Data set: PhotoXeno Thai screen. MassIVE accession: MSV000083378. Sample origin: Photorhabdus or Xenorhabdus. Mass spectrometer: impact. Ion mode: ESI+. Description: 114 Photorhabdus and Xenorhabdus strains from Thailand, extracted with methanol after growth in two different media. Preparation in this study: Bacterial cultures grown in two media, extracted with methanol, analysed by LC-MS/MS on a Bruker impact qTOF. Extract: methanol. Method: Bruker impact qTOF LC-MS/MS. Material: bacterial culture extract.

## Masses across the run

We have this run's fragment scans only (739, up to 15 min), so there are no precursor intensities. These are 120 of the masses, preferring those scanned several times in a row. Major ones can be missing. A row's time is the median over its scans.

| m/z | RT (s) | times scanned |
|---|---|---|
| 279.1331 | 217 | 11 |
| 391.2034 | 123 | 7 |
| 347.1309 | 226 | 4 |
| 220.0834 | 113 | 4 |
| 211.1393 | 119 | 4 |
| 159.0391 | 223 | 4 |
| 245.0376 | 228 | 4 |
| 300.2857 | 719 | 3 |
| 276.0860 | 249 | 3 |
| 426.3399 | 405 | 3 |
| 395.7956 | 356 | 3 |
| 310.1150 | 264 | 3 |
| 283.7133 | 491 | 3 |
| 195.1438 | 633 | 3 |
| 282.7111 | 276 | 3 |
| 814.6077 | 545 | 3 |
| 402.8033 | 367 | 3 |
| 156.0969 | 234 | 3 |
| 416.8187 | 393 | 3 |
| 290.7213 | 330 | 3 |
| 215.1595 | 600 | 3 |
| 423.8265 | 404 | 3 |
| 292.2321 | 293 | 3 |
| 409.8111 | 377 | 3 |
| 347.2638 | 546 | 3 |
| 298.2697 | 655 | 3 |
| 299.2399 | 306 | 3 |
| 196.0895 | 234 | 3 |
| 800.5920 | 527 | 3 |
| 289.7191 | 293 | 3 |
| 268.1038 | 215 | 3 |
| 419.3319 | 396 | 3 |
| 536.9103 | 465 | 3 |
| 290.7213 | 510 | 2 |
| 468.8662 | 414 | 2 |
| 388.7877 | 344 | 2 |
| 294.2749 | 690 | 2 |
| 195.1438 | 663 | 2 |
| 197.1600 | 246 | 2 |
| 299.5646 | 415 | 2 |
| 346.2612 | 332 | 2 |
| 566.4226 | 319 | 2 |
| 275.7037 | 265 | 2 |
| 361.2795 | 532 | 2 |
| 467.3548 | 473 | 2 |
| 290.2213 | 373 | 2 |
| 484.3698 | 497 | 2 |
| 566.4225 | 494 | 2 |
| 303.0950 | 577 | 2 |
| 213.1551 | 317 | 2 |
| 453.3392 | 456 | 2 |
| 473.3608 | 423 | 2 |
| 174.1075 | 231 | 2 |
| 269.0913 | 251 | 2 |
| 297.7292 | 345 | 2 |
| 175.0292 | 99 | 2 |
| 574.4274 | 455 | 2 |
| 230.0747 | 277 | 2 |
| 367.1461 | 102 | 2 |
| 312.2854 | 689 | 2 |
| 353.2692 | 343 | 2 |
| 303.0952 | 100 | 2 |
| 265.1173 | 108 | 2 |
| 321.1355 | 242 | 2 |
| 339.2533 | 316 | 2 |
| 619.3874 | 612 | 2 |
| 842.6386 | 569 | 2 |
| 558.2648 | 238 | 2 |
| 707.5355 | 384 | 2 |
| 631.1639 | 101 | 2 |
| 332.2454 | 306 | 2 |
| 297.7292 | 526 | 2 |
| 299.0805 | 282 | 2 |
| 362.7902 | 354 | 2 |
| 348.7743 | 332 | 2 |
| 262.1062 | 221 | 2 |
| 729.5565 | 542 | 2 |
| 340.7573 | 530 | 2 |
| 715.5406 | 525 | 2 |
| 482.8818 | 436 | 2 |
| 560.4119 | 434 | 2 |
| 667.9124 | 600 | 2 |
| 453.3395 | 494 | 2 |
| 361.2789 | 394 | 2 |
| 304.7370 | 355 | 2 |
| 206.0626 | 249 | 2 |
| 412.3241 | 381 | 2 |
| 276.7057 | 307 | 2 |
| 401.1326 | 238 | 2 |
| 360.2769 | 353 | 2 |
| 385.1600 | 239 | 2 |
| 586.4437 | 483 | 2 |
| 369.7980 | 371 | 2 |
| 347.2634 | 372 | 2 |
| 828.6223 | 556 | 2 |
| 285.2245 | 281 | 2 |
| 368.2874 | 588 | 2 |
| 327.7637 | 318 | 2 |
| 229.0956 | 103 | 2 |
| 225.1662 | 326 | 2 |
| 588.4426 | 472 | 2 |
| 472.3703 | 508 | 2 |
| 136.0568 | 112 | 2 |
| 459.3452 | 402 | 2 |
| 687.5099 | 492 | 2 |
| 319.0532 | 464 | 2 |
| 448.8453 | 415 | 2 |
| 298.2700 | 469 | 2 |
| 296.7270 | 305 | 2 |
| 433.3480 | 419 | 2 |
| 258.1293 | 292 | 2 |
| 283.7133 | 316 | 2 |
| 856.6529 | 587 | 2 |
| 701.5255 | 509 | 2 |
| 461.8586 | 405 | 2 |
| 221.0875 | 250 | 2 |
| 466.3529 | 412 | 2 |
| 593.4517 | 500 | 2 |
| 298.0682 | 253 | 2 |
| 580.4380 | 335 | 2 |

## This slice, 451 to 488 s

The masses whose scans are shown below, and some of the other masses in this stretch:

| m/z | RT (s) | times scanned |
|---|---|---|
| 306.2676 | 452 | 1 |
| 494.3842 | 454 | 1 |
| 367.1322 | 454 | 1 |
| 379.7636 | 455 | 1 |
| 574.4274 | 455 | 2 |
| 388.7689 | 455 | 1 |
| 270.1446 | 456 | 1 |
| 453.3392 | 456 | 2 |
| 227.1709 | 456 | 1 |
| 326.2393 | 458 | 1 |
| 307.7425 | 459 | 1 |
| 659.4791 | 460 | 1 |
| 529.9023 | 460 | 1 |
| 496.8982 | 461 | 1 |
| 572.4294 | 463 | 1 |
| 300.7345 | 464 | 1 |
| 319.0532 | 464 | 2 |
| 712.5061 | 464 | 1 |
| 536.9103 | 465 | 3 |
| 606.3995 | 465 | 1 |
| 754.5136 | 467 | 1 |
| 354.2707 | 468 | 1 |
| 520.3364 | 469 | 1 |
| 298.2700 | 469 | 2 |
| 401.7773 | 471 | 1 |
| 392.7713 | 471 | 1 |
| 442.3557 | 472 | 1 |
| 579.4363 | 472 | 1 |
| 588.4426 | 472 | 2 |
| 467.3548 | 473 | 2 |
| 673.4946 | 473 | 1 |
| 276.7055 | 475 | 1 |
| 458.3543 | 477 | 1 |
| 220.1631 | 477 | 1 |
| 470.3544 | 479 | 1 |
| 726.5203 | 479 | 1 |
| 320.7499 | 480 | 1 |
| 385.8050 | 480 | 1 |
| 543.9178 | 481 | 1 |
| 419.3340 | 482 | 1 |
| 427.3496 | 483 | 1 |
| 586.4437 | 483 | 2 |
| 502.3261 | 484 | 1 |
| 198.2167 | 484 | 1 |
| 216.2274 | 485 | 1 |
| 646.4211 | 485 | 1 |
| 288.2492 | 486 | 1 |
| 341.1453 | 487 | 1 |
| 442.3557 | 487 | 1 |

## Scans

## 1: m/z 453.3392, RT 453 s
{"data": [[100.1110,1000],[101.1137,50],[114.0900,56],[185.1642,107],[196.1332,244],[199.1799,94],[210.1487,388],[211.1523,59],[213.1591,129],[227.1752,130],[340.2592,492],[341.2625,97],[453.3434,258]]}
Small ions: 100.1110 C6H14N+. Tentative formulas, best first: C24H45N4O4+ 0.09. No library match.

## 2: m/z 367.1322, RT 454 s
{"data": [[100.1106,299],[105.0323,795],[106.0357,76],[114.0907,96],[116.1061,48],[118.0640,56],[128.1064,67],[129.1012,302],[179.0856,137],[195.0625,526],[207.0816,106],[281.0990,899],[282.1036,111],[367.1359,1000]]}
Small ions: 100.1106 C6H14N+. No confident formula. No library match.

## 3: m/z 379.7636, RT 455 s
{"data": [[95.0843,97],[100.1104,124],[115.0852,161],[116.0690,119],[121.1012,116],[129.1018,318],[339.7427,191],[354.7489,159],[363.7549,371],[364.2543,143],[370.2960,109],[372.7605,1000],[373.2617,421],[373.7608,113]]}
Small ions: 121.1012 C9H13+, 116.0690 C5H10NO2+, 115.0852 C5H11N2O+, 100.1104 C6H14N+. No confident formula. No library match.

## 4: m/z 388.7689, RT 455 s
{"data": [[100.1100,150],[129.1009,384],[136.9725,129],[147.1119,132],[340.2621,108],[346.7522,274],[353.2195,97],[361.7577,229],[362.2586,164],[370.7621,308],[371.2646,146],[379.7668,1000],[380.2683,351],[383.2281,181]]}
Losses from the precursor: HCN to 361.7577. Small ions: 100.1100 C6H14N+. No confident formula. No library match.

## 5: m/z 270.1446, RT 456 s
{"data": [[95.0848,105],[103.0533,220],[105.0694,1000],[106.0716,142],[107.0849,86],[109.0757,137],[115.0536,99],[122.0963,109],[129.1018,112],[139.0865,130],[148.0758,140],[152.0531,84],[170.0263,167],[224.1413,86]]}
Small ions: 122.0963 C8H12N+. Tentative formulas, best first: C12H20N3O4+ 0.17. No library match.

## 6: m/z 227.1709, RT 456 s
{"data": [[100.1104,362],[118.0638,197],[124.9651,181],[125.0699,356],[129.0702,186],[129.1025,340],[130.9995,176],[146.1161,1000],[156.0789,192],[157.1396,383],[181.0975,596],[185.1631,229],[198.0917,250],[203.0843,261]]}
Small ions: 100.1104 C6H14N+. No confident formula. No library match.

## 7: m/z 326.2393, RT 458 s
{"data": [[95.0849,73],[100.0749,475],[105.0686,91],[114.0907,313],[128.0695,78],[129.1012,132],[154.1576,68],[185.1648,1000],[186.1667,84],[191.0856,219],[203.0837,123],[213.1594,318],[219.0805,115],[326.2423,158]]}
Tentative composition C17H32N3O3+. May be an in-source fragment. Confidence 0.87.
Annotated peaks: 95.0849 C7H11+ | 100.0749 C5H10NO+ | 105.0686 C8H9+ | 114.0907 C6H12NO+ | 128.0695 C6H10NO2+ loss of C11H22N2O | 129.1012 C6H13N2O+ loss of C11H19NO2 | 154.1576 C10H20N+ loss of C7H12N2O3 | 185.1648 C10H21N2O+ loss of C7H11NO2 | 213.1594 C11H21N2O2+ loss of C6H11NO | 326.2423 precursor

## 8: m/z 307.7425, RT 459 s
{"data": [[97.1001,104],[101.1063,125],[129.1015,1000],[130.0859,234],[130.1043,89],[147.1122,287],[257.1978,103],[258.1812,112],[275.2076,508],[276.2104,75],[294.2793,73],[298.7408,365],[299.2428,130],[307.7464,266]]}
Small ions: 101.1063 C5H13N2+, 97.1001 C7H13+. No confident formula. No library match.

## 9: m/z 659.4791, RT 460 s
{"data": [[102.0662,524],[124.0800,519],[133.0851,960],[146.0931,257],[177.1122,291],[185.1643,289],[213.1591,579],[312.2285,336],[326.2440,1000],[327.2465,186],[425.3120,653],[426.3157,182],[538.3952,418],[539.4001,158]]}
Ion C36H63N6O5+, likely [M+H]+ of C36H62N6O5; structure open. Confidence 0.93. Likely class: Carboxylic acids and derivatives.
Annotated peaks: 102.0662 C3H8N3O+ | 185.1643 C10H21N2O+ | 213.1591 C11H21N2O2+
Structure candidates for C36H62N6O5 [M+H]+, most likely first: Rhabdopeptide N, CNC(C(=O)NC(C(=O)N(C)C(C(=O)NC(C(=O)N(C)C(C(=O)NCCc1ccccc1)C(C)C)C(C)C)C(C)C)C(C)C)C(C)C, p=0.07 | Rhabdopeptide L, CNC(C(=O)NC(C(=O)NC(C(=O)N(C)C(C(=O)N(C)C(C(=O)NCCc1ccccc1)C(C)C)C(C)C)C(C)C)C(C)C)C(C)C, p=0.04 | something else, p=0.89

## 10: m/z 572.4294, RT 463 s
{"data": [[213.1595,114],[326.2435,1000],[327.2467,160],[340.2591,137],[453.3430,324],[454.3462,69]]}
Tentative composition C29H56N5O6+. What was isolated is the M+2 isotope of that ion. Confidence 0.60.

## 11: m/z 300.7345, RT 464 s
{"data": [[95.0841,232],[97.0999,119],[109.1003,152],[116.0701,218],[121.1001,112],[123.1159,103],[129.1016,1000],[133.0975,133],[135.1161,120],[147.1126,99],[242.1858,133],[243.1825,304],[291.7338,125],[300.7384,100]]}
Small ions: 97.0999 C7H13+. No confident formula. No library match.

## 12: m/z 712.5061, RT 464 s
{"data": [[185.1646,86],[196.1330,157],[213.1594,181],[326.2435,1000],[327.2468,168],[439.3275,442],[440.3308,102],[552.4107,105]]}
[M+H]+ of C39H65N7O5; a weak lead is Rhabdopeptide J, CNC(C(=O)NC(C(=O)N(C)C(C(=O)N(C)C(C(=O)N(C)C(C(=O)NCCc1c[nH]c2ccccc12)C(C)C)C(C)C)C(C)C)C(C)C)C(C)C or something close to it. Confidence 0.51.
Annotated peaks: 185.1646 C10H21N2O+ | 196.1330 C11H18NO2+ | 213.1594 C11H21N2O2+
Structure candidates for C39H65N7O5 [M+H]+, most likely first: Rhabdopeptide J, CNC(C(=O)NC(C(=O)N(C)C(C(=O)N(C)C(C(=O)N(C)C(C(=O)NCCc1c[nH]c2ccccc12)C(C)C)C(C)C)C(C)C)C(C)C)C(C)C, p=0.37 | CC(C)C(N)C(=O)N(C)C(C(=O)N(C)C(C(=O)N(C)C(C(=O)N(C)C(C(=O)NCCc1c[nH]c2ccccc12)C(C)C)C(C)C)C(C)C)C(C)C (in silico), p=0.03 | something else, p=0.60

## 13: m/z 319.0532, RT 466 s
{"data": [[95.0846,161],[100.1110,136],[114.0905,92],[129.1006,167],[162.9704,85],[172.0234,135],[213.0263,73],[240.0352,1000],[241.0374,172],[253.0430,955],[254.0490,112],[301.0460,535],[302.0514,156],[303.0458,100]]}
Small ions: 100.1110 C6H14N+. Tentative formulas, best first: C15H15N2O2S2+ 0.09; C9H16N2NaO7S+ 0.09. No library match.

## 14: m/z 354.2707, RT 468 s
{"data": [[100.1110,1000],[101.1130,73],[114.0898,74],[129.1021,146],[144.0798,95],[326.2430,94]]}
Tentative composition C19H36N3O3+. May be an in-source fragment. Confidence 0.77.
Annotated peaks: 100.1110 C6H14N+ | 114.0898 C6H12NO+ | 129.1021 C6H13N2O+ | 144.0798 C10H10N+ | 326.2430 C17H32N3O3+ loss of C2H4

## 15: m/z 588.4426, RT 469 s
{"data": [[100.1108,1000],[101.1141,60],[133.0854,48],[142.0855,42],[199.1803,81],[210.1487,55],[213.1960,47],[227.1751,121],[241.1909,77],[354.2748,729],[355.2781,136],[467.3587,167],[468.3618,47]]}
[M+H]+ of C33H57N5O4; a weak lead is CNC(C(=O)N(C)C(CC(C)C)C(=O)N(C)C(C(=O)N(C)C(C(=O)NCCc1ccccc1)C(C)C)C(C)C)C(C)C or something close to it. Confidence 0.51.
Annotated peaks: 100.1108 C6H14N+ | 142.0855 C7H12NO2+ | 199.1803 C11H23N2O+ | 210.1487 C12H20NO2+ | 213.1960 C12H25N2O+ | 227.1751 C12H23N2O2+

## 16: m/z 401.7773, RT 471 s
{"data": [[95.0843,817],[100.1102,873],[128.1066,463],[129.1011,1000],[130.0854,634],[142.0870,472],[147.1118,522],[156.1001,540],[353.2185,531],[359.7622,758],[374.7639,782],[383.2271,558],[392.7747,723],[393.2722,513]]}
Losses from the precursor: HCN to 374.7639. Small ions: 142.0870 C7H12NO2+, 100.1102 C6H14N+. No confident formula. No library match.

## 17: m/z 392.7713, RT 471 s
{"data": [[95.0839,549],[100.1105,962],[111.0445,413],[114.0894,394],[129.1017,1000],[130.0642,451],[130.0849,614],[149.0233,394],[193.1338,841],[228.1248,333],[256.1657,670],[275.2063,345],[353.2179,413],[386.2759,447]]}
Small ions: 100.1105 C6H14N+. No confident formula. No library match.

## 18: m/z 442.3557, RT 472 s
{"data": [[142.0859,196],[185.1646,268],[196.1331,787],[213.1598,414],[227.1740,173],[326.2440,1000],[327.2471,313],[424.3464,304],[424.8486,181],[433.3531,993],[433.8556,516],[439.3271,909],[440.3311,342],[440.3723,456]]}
Losses from the precursor: H2O to 424.3464. No confident formula. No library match.

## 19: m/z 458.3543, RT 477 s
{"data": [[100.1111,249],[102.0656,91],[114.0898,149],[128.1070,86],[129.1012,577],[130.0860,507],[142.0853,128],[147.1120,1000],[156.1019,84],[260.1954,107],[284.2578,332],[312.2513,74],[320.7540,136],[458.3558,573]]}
Ion C24H48N3O5+, likely [M+H]+ of C24H47N3O5; structure open. Confidence 0.90.
Annotated peaks: 100.1111 C6H14N+ | 102.0656 C3H8N3O+ | 114.0898 C6H12NO+ | 128.1070 C7H14NO+ | 129.1012 C6H13N2O+ | 130.0860 C6H12NO2+ | 142.0853 C7H12NO2+ | 147.1120 C6H15N2O2+ | 156.1019 C8H14NO2+ | 260.1954 C12H26N3O3+ loss of C12H22O2 | 284.2578 C17H34NO2+ loss of C7H14N2O3 | 312.2513 C18H34NO3+ loss of C6H14N2O2 | 458.3558 precursor
Structure candidates for C24H47N3O5 [M+H]+, most likely first: CCCCCCCCCC(O)CC(=O)NC(C(=O)NC(CCCCN)C(=O)O)C(C)CC (in silico), p=0.09 | CCCCCCCCCC(O)CC(=O)NC(CC(C)C)C(=O)NC(CCCCN)C(=O)O (in silico), p=0.06 | something else, p=0.85

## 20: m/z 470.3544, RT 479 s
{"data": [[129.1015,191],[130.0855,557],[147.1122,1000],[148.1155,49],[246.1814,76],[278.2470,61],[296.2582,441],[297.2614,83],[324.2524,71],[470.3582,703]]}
Tentative composition C25H48N3O5+. Confidence 0.54.
Annotated peaks: 129.1015 C6H13N2O+ | 130.0855 C6H12NO2+ | 147.1122 C6H15N2O2+ | 278.2470 C18H32NO+ loss of C7H16N2O4 | 296.2582 C18H34NO2+ loss of C7H14N2O3 | 324.2524 C19H34NO3+ loss of C6H14N2O2 | 470.3582 precursor

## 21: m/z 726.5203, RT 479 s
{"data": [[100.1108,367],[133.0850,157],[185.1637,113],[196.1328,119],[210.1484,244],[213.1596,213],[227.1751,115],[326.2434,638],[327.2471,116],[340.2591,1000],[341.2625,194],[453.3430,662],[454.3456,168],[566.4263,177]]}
Ion C40H68N7O5+, likely [M+H]+ of C40H67N7O5; structure open. Confidence 0.73.
Annotated peaks: 100.1108 C6H14N+ | 185.1637 C10H21N2O+ | 196.1328 C11H18NO2+ | 210.1484 C12H20NO2+ | 213.1596 C11H21N2O2+ | 227.1751 C12H23N2O2+

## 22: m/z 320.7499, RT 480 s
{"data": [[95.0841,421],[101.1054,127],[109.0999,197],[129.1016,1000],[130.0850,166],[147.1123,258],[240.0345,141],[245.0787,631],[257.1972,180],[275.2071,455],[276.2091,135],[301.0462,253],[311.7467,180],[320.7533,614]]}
Small ions: 101.1054 C5H13N2+. No confident formula. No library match.

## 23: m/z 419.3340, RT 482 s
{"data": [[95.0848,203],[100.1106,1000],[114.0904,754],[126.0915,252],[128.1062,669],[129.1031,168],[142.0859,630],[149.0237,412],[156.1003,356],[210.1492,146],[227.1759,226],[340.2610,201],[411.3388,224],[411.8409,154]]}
Small ions: 129.1031 C6H13N2O+, 100.1106 C6H14N+. Tentative formulas, best first: C24H43N4O2+ 0.12. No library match.

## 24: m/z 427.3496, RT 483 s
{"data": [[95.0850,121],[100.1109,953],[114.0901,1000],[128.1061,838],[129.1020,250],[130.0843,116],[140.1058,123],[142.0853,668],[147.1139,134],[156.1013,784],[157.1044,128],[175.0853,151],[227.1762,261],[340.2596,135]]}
Tentative formulas, best first: C24H47N2O4+ 0.51. Top candidate: [M+H]+ of C24H46N2O4. If C24H47N2O4+: fragments: 175.0853 C10H11N2O+, 156.1013 C8H14NO2+, 142.0853 C7H12NO2+, 140.1058 C8H14NO+, 130.0843 C6H12NO2+, 129.1020 C6H13N2O+, 128.1061 C7H14NO+, 114.0901 C6H12NO+, 100.1109 C6H14N+, 95.0850 C7H11+. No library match.

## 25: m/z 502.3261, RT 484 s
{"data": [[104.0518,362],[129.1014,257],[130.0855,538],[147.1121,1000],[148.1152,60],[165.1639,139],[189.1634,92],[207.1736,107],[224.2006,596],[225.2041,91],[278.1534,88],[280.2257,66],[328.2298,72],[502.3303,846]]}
Ion C25H48N3O5S+, likely [M+H]+ of C25H47N3O5S; structure open. Confidence 0.82. Likely class: Carboxylic acids and derivatives.
Annotated peaks: 104.0518 C4H10NS+ | 129.1014 C6H13N2O+ | 130.0855 C6H12NO2+ | 147.1121 C6H15N2O2+ | 165.1639 C12H21+ | 189.1634 C14H21+ | 207.1736 C14H23O+ | 224.2006 C14H26NO+ | 278.1534 C11H24N3O3S+ | 280.2257 C17H30NO2+ | 328.2298 C18H34NO2S+ loss of C7H14N2O3 | 502.3303 precursor
Structure candidates for C25H47N3O5S [M+H]+, most likely first: CCCCC=CCCCCCC(O)CC(=O)NC(CCSC)C(=O)NC(CCCCN)C(=O)O (in silico), p=0.10 | something else, p=0.90

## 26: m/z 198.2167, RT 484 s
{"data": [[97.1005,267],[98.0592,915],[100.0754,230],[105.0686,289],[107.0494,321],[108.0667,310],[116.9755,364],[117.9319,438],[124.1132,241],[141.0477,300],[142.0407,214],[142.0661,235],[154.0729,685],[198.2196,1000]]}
No confident formula. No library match.

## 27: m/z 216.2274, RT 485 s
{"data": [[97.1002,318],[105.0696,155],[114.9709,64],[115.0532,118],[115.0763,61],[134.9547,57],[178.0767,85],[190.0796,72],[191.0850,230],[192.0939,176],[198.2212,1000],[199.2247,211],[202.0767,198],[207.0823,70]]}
No confident formula. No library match.

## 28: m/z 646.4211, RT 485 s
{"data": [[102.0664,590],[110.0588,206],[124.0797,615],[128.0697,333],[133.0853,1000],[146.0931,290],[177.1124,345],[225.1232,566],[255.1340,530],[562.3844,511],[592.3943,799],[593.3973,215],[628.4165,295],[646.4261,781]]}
Losses from the precursor: H2O to 628.4165, 3 H2O to 592.3943. No confident formula. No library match.

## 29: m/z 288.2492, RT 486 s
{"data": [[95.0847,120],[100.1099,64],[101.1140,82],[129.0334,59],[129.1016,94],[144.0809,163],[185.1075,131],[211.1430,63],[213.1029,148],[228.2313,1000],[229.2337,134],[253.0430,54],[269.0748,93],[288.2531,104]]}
Tentative composition C16H34NO3+. A better scan would help confirm this. Confidence 0.65.
Annotated peaks: 95.0847 C7H11+ | 100.1099 C6H14N+ loss of C10H20O3 | 228.2313 C14H30NO+ loss of C2H4O2 | 288.2531 precursor

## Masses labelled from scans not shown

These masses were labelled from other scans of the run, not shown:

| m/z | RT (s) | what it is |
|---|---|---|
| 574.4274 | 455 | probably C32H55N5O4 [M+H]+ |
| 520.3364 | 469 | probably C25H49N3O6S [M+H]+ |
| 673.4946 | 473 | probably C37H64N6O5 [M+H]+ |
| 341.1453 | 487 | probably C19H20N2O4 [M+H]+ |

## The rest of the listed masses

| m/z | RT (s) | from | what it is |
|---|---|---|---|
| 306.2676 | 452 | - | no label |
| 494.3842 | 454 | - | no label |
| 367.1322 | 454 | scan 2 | no label |
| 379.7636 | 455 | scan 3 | no label |
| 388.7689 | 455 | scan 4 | no label |
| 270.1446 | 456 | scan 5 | no label |
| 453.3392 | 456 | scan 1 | no label |
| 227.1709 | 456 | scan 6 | no label |
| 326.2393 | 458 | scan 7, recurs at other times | tentatively C17H32N3O3+ (perhaps background, or a peak's tail) |
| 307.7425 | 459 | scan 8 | no label |
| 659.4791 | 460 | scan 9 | probably C36H62N6O5 [M+H]+ |
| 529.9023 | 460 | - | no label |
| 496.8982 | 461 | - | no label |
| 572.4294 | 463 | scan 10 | perhaps an isotope peak of C29H56N5O6+ |
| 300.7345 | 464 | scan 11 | no label |
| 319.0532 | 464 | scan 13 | no label |
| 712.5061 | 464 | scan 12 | tentatively Rhabdopeptide J or an isomer, C39H65N7O5 [M+H]+ |
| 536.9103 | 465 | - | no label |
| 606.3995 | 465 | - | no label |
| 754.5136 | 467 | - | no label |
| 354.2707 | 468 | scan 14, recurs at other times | tentatively C19H36N3O3+ (perhaps background, or a peak's tail) |
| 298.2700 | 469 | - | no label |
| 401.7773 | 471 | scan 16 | no label |
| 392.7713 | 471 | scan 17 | no label |
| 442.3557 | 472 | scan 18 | no label |
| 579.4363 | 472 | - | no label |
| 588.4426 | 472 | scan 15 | tentatively CNC(C(=O)N(C)C(CC(C)C)C(=O)N(C)C(C(=O)N(C)C(C(=O)NCCc1ccccc1)C(C)C)C(C)C)C(C)C or an isomer, C33H57N5O4 [M+H]+ |
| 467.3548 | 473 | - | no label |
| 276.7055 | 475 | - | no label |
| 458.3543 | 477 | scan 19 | probably C24H47N3O5 [M+H]+ |
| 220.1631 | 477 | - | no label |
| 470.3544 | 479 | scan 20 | tentatively C25H48N3O5+ |
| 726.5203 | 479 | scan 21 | probably C40H67N7O5 [M+H]+ |
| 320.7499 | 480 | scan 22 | no label |
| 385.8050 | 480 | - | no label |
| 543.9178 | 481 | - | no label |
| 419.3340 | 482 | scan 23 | no label |
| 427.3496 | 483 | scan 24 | no label |
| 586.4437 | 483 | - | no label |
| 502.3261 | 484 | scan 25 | probably C25H47N3O5S [M+H]+ |
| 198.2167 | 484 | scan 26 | no label |
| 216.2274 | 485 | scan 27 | no label |
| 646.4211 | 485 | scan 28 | no label |
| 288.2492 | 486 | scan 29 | tentatively C16H34NO3+ |
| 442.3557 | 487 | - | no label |